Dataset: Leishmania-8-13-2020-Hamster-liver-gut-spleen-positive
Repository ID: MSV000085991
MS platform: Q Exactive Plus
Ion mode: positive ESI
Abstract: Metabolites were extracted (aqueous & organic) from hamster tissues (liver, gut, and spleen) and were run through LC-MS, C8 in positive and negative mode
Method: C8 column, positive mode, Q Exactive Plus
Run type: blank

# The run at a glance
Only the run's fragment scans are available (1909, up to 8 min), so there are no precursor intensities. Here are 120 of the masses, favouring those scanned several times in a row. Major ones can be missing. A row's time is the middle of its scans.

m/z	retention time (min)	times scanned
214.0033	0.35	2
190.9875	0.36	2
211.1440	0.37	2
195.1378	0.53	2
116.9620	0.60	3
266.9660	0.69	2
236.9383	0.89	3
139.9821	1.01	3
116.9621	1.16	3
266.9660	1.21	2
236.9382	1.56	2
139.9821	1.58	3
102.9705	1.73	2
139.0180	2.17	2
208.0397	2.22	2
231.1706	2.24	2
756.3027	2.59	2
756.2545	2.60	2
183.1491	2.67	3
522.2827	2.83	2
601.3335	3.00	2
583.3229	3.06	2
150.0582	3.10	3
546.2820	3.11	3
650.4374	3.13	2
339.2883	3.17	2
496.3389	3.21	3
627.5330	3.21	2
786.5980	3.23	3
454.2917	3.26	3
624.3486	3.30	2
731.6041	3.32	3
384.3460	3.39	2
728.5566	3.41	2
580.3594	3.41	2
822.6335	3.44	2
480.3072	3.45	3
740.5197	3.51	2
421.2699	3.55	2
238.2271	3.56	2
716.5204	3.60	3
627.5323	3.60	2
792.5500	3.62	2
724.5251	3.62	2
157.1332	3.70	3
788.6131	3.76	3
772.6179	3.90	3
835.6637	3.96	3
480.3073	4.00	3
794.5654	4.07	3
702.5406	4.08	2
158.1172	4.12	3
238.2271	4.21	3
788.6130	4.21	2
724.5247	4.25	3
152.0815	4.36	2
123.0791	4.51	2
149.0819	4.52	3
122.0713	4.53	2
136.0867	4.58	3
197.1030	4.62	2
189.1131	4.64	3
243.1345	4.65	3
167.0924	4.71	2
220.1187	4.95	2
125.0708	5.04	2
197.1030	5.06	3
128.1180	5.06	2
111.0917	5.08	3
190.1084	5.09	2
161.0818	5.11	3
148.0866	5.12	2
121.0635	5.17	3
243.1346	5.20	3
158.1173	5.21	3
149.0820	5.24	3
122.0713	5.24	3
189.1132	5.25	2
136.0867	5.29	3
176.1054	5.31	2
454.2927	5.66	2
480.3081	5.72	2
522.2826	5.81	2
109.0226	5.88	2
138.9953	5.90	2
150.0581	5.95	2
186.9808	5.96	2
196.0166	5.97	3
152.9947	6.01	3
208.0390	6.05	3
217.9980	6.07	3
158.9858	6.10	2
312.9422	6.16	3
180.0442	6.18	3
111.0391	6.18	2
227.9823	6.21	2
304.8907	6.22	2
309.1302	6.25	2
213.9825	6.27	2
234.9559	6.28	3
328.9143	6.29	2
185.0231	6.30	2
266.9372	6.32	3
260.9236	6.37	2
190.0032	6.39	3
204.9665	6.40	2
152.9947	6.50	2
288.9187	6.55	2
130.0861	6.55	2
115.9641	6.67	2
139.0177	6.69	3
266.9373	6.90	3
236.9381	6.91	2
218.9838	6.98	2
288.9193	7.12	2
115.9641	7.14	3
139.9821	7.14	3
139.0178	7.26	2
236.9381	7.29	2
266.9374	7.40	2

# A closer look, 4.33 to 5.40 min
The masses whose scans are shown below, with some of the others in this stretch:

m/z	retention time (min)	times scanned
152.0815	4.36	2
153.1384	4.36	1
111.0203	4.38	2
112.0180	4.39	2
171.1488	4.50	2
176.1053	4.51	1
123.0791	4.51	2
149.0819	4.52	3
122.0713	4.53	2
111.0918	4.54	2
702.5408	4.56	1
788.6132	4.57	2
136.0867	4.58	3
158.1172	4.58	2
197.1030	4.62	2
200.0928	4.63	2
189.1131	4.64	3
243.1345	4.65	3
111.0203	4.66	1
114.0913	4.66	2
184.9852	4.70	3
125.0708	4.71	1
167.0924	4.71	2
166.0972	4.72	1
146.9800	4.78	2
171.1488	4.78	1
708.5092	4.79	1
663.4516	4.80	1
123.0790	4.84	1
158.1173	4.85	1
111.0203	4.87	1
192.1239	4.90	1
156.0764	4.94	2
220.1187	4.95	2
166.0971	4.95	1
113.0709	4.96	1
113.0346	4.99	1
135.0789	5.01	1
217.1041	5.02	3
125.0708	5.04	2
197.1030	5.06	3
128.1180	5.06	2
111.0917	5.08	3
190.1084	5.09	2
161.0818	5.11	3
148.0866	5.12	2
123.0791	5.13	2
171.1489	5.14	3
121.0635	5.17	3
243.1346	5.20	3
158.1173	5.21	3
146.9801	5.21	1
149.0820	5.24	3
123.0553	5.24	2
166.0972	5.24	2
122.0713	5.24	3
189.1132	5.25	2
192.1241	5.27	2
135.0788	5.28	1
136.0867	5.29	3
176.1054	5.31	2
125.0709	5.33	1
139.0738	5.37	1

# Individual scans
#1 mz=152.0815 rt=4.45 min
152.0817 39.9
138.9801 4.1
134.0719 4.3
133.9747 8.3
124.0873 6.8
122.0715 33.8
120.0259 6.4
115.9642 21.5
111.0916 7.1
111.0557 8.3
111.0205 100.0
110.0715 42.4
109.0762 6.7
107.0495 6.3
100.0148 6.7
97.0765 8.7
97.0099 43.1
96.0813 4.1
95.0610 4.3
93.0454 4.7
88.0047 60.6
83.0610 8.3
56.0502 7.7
Ion formula probably C7H10N3O+. This spectrum alone may not be enough to confirm it.

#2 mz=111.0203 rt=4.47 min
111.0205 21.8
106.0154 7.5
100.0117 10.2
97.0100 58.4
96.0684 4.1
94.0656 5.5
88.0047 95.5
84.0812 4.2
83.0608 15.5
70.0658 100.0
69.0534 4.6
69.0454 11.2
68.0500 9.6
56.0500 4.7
No confident match or formula.

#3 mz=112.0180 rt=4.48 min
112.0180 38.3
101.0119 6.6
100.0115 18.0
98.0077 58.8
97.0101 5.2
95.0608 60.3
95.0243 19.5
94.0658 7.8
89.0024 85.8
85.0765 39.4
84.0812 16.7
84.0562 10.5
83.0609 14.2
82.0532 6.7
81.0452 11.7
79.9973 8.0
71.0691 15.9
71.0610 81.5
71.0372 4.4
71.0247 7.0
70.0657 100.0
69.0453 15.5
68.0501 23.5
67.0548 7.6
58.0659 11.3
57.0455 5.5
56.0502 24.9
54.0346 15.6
No annotation.

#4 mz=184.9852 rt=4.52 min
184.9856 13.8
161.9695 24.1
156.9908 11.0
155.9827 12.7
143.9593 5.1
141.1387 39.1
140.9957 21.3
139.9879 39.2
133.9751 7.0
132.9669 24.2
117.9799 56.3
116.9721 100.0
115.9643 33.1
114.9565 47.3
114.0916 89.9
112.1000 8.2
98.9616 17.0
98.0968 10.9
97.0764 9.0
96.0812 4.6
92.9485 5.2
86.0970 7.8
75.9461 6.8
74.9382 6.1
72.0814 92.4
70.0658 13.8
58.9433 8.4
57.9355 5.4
Reads as inorganic or metal-containing ion. This scan alone may not settle the call. Confidence 0.78.

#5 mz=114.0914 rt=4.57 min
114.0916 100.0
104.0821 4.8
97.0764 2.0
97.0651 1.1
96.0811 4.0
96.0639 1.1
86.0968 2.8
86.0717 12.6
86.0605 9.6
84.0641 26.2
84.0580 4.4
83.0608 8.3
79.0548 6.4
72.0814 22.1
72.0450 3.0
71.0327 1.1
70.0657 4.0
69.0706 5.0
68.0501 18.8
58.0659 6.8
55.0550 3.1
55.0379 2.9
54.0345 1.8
Composition C6H12NO+; not identified further. Confidence 1.00.
Fragment ions:
54.0345 C3H4N+ (loss of C3H8O)
55.0550 C4H7+ (loss of C2H5NO)
58.0659 C3H8N+ (loss of C3H4O)
68.0501 C4H6N+ (loss of C2H6O)
69.0706 C5H9+ (loss of CH3NO)
70.0657 C4H8N+ (loss of C2H4O)
72.0450 C3H6NO+ (loss of C3H6)
72.0814 C4H10N+ (loss of C2H2O)
79.0548 C6H7+ (loss of H2O + NH3)
86.0605 C4H8NO+ (loss of C2H4)
86.0968 C5H12N+ (loss of CO)
96.0811 C6H10N+ (loss of H2O)
97.0651 C6H9O+ (loss of NH3)
114.0916 C6H12NO+ precursor

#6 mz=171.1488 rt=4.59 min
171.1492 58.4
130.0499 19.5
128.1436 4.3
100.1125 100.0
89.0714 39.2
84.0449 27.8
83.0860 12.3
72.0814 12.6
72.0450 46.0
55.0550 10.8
Likely formula C9H18N2O ([M+H]+, ion C9H19N2O+). Confidence 0.83.
Fragment ions:
55.0550 C4H7+
72.0450 C3H6NO+ (loss of C6H13N)
72.0814 C4H10N+ (loss of C5H9NO)
83.0860 C6H11+ (loss of C3H8N2O)
84.0449 C4H6NO+ (loss of C5H13N)
89.0714 C3H9N2O+ (loss of C6H10)
100.1125 C6H14N+ (loss of C3H5NO)
128.1436 C8H18N+ (loss of HNCO)
171.1492 C9H19N2O+ precursor

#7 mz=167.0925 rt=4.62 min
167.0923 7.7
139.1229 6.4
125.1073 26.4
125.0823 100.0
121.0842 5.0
Likely formula C7H10N4O ([M+H]+, ion C7H11N4O+). Confidence 0.70.
Fragment ions:
125.0823 C5H9N4+ (loss of C2H2O)
167.0923 C7H11N4O+ precursor
Chance of each structure for C7H10N4O [M+H]+:
CC(=O)Nc1nc(C)nc(C)n1 (in silico), p=0.07
CC(=O)Nc1nnc(C)c(C)n1 (in silico), p=0.05
other, p=0.88

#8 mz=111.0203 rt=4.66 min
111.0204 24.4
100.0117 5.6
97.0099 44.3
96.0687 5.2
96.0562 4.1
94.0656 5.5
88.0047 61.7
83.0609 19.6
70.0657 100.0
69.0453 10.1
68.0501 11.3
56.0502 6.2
No annotation.

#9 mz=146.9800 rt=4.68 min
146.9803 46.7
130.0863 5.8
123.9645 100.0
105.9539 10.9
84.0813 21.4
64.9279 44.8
Reads as inorganic or metal-containing ion. Confidence 0.80.

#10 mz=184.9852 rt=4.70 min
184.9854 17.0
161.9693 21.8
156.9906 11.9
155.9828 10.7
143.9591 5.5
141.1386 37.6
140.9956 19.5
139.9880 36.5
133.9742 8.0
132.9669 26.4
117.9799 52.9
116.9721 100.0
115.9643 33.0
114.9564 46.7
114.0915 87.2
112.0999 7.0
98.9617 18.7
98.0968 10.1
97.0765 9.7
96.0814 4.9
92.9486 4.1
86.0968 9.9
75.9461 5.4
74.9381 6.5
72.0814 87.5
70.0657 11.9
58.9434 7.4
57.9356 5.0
Reads as inorganic or metal-containing ion. Confidence 0.80.

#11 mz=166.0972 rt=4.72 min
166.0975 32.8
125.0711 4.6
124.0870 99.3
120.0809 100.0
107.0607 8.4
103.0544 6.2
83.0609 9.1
Likely formula C8H11N3O ([M+H]+, ion C8H12N3O+).

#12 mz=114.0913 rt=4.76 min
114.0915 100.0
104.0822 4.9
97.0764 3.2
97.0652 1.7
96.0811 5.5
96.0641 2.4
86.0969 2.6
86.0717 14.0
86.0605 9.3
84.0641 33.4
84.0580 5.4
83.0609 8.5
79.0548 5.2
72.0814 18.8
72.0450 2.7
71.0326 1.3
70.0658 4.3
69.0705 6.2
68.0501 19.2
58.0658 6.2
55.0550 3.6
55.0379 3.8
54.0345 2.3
Composition C6H12NO+; not identified further. Confidence 1.00.
Fragment ions:
54.0345 C3H4N+ (loss of C3H8O)
55.0550 C4H7+ (loss of C2H5NO)
58.0658 C3H8N+ (loss of C3H4O)
68.0501 C4H6N+ (loss of C2H6O)
69.0705 C5H9+ (loss of CH3NO)
70.0658 C4H8N+ (loss of C2H4O)
72.0450 C3H6NO+ (loss of C3H6)
72.0814 C4H10N+ (loss of C2H2O)
79.0548 C6H7+ (loss of H2O + NH3)
86.0605 C4H8NO+ (loss of C2H4)
86.0969 C5H12N+ (loss of CO)
96.0811 C6H10N+ (loss of H2O)
97.0652 C6H9O+ (loss of NH3)
114.0915 C6H12NO+ precursor

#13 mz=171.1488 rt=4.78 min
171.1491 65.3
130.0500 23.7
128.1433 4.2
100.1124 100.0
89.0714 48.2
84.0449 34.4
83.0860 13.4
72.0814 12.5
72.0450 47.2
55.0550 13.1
Likely formula C9H18N2O ([M+H]+, ion C9H19N2O+). Confidence 0.83.
Fragment ions:
55.0550 C4H7+
72.0450 C3H6NO+ (loss of C6H13N)
72.0814 C4H10N+ (loss of C5H9NO)
83.0860 C6H11+ (loss of C3H8N2O)
84.0449 C4H6NO+ (loss of C5H13N)
89.0714 C3H9N2O+ (loss of C6H10)
100.1124 C6H14N+ (loss of C3H5NO)
128.1433 C8H18N+ (loss of HNCO)
171.1491 C9H19N2O+ precursor

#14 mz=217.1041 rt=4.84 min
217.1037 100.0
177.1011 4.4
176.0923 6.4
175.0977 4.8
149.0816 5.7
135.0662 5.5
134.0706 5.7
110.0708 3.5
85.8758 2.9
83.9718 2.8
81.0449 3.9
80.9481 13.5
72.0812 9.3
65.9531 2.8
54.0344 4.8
No annotation.

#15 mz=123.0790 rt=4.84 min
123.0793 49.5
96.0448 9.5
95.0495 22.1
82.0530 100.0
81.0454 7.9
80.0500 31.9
Mass differences fit C2H4 to 95.0495. Low-mass fragments fit 95.0495 C6H7O+, 81.0454 C4H5N2+, 80.0500 C5H6N+.

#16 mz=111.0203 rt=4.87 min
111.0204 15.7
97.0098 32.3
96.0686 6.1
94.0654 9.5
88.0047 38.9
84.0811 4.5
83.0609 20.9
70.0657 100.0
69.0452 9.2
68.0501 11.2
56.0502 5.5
Unassigned.

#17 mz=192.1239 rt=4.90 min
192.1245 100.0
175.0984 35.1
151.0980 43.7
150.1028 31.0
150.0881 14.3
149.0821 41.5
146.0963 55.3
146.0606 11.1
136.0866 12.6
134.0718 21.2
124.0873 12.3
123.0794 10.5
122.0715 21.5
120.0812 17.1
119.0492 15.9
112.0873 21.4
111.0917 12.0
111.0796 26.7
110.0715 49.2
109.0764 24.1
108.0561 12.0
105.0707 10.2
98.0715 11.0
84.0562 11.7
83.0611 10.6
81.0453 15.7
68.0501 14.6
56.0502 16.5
Ion formula probably C9H14N5+. Confidence 0.78.
Fragment ions:
56.0502 C3H6N+
68.0501 C4H6N+
81.0453 C4H5N2+
83.0611 C4H7N2+
84.0562 C3H6N3+
98.0715 C4H8N3+ (loss of C5H6N2)
108.0561 C5H6N3+ (loss of C4H8N2)
109.0764 C6H9N2+ (loss of C3H5N3)
110.0715 C5H8N3+ (loss of C4H6N2)
111.0917 C6H11N2+ (loss of C3H3N3)
112.0873 C5H10N3+ (loss of C4H4N2)
122.0715 C6H8N3+ (loss of C3H6N2)
123.0794 C6H9N3+•
124.0873 C6H10N3+ (loss of C3H4N2)
134.0718 C7H8N3+ (loss of C2H6N2)
136.0866 C7H10N3+ (loss of C2H4N2)
149.0821 C7H9N4+ (loss of C2H5N)
150.1028 C8H12N3+ (loss of CH2N2)
151.0980 C7H11N4+ (loss of C2H3N)
175.0984 C9H11N4+ (loss of NH3)
192.1245 C9H14N5+ precursor

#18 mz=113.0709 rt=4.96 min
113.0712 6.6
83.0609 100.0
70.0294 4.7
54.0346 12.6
Likely formula C5H8N2O ([M+H]+, ion C5H9N2O+). Confidence 0.85.
Fragment ions:
54.0346 C3H4N+ (loss of C2H5NO)
70.0294 C3H4NO+ (loss of C2H5N)
83.0609 C4H7N2+ (loss of CH2O)
113.0712 C5H9N2O+ precursor

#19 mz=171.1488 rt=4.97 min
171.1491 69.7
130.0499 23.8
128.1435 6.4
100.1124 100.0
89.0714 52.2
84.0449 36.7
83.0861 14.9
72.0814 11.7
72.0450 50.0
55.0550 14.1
Likely formula C9H18N2O ([M+H]+, ion C9H19N2O+). Confidence 0.83.
Fragment ions:
55.0550 C4H7+
72.0450 C3H6NO+ (loss of C6H13N)
72.0814 C4H10N+ (loss of C5H9NO)
83.0861 C6H11+ (loss of C3H8N2O)
84.0449 C4H6NO+ (loss of C5H13N)
89.0714 C3H9N2O+ (loss of C6H10)
100.1124 C6H14N+ (loss of C3H5NO)
128.1435 C8H18N+ (loss of HNCO)
171.1491 C9H19N2O+ precursor

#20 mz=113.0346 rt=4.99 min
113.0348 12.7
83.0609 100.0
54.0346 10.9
Likely formula C4H4N2O2 ([M+H]+, ion C4H5N2O2+). Some main peaks are unassigned, so the spectrum may be mixed.

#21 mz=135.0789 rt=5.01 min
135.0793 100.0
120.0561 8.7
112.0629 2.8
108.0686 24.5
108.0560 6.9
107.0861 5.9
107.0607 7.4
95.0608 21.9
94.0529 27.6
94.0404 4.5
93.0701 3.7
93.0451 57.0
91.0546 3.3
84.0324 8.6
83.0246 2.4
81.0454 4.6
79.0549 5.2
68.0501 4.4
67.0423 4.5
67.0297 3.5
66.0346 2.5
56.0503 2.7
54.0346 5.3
Mass differences fit HCN to 108.0686. Low-mass fragments fit 120.0561 C6H6N3+, 108.0560 C5H6N3+, 107.0607 C6H7N2+, 95.0608 C5H7N2+, 94.0404 C4H4N3+, 93.0701 C7H9+, 93.0451 C5H5N2+, 91.0546 C7H7+, 81.0454 C4H5N2+, 79.0549 C6H7+, 68.0501 C4H6N+, 67.0297 C3H3N2+.

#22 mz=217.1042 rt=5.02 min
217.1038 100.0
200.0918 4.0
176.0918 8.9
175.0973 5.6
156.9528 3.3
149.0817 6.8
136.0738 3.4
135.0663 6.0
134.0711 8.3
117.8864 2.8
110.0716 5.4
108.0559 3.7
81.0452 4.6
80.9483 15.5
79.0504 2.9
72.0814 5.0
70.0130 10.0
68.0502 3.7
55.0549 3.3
Ion formula probably C8H18NaO5+. This spectrum alone may not be enough to confirm it.

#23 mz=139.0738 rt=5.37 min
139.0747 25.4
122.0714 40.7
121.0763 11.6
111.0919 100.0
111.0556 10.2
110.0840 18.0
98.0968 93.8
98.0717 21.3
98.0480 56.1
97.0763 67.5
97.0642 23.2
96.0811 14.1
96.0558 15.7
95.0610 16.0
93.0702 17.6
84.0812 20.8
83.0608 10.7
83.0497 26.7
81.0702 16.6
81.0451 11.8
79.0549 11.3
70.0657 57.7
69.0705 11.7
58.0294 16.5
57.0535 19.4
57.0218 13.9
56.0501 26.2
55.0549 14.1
Mass differences fit C2H2O to 97.0642. Low-mass fragments fit 122.0714 C6H8N3+, 111.0556 C5H7N2O+, 98.0717 C4H8N3+, 97.0763 C5H9N2+, 96.0558 C4H6N3+, 95.0610 C5H7N2+, 93.0702 C7H9+, 83.0608 C4H7N2+, 83.0497 C5H7O+, 81.0702 C6H9+, 81.0451 C4H5N2+, 70.0657 C4H8N+, 69.0705 C5H9+, 55.0549 C4H7+. Possible markers: 70.0657 (proline immonium).

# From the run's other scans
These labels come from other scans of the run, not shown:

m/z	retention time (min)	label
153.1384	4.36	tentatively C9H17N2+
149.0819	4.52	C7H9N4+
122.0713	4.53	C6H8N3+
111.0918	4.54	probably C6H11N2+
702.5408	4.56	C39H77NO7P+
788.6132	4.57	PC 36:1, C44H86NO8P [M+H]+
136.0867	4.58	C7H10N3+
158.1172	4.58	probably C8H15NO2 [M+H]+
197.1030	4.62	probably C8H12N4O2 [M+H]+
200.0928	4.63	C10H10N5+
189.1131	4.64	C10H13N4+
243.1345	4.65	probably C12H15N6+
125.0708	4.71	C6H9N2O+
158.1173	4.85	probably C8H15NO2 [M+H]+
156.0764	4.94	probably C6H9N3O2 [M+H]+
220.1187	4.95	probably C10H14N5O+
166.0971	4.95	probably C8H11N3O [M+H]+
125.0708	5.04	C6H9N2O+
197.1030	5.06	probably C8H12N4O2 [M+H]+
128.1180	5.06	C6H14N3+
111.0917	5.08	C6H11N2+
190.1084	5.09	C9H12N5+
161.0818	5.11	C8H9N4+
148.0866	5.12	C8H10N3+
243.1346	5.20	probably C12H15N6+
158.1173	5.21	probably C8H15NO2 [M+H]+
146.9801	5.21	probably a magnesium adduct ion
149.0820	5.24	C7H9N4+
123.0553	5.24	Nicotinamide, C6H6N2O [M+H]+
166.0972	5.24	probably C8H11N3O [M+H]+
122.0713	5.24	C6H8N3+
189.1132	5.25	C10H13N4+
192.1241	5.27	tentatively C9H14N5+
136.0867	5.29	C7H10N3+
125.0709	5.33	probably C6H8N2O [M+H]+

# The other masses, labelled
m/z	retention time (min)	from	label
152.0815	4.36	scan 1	tentatively C7H10N3O+
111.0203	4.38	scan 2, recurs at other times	unknown (perhaps background, or a peak's tail)
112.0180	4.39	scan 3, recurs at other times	unknown (perhaps background, or a peak's tail)
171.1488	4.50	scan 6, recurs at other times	probably C9H18N2O [M+H]+ (perhaps background, or a peak's tail)
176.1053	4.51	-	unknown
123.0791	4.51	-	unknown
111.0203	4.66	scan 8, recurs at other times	unknown (perhaps background, or a peak's tail)
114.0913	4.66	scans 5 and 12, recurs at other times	C6H12NO+ (perhaps background, or a peak's tail)
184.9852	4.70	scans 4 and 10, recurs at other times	probably an inorganic or metal-containing ion (perhaps background, or a peak's tail)
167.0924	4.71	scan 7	probably C7H10N4O [M+H]+
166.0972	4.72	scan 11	probably C8H11N3O [M+H]+
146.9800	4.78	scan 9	probably an inorganic or metal-containing ion
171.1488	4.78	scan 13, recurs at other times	probably C9H18N2O [M+H]+ (perhaps background, or a peak's tail)
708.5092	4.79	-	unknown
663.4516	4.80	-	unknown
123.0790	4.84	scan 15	unknown
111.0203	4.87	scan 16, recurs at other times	unknown (perhaps background, or a peak's tail)
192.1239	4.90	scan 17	tentatively C9H14N5+
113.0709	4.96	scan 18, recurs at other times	probably C5H8N2O [M+H]+ (perhaps background, or a peak's tail)
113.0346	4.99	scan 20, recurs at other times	probably C4H4N2O2 [M+H]+ (the spectrum may be mixed) (perhaps background, or a peak's tail)
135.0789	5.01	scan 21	unknown
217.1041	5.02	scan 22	tentatively C8H18NaO5+
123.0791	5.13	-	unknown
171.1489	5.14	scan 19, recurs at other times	probably C9H18N2O [M+H]+ (perhaps background, or a peak's tail)
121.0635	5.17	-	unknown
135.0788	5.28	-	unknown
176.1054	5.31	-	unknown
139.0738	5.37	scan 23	unknown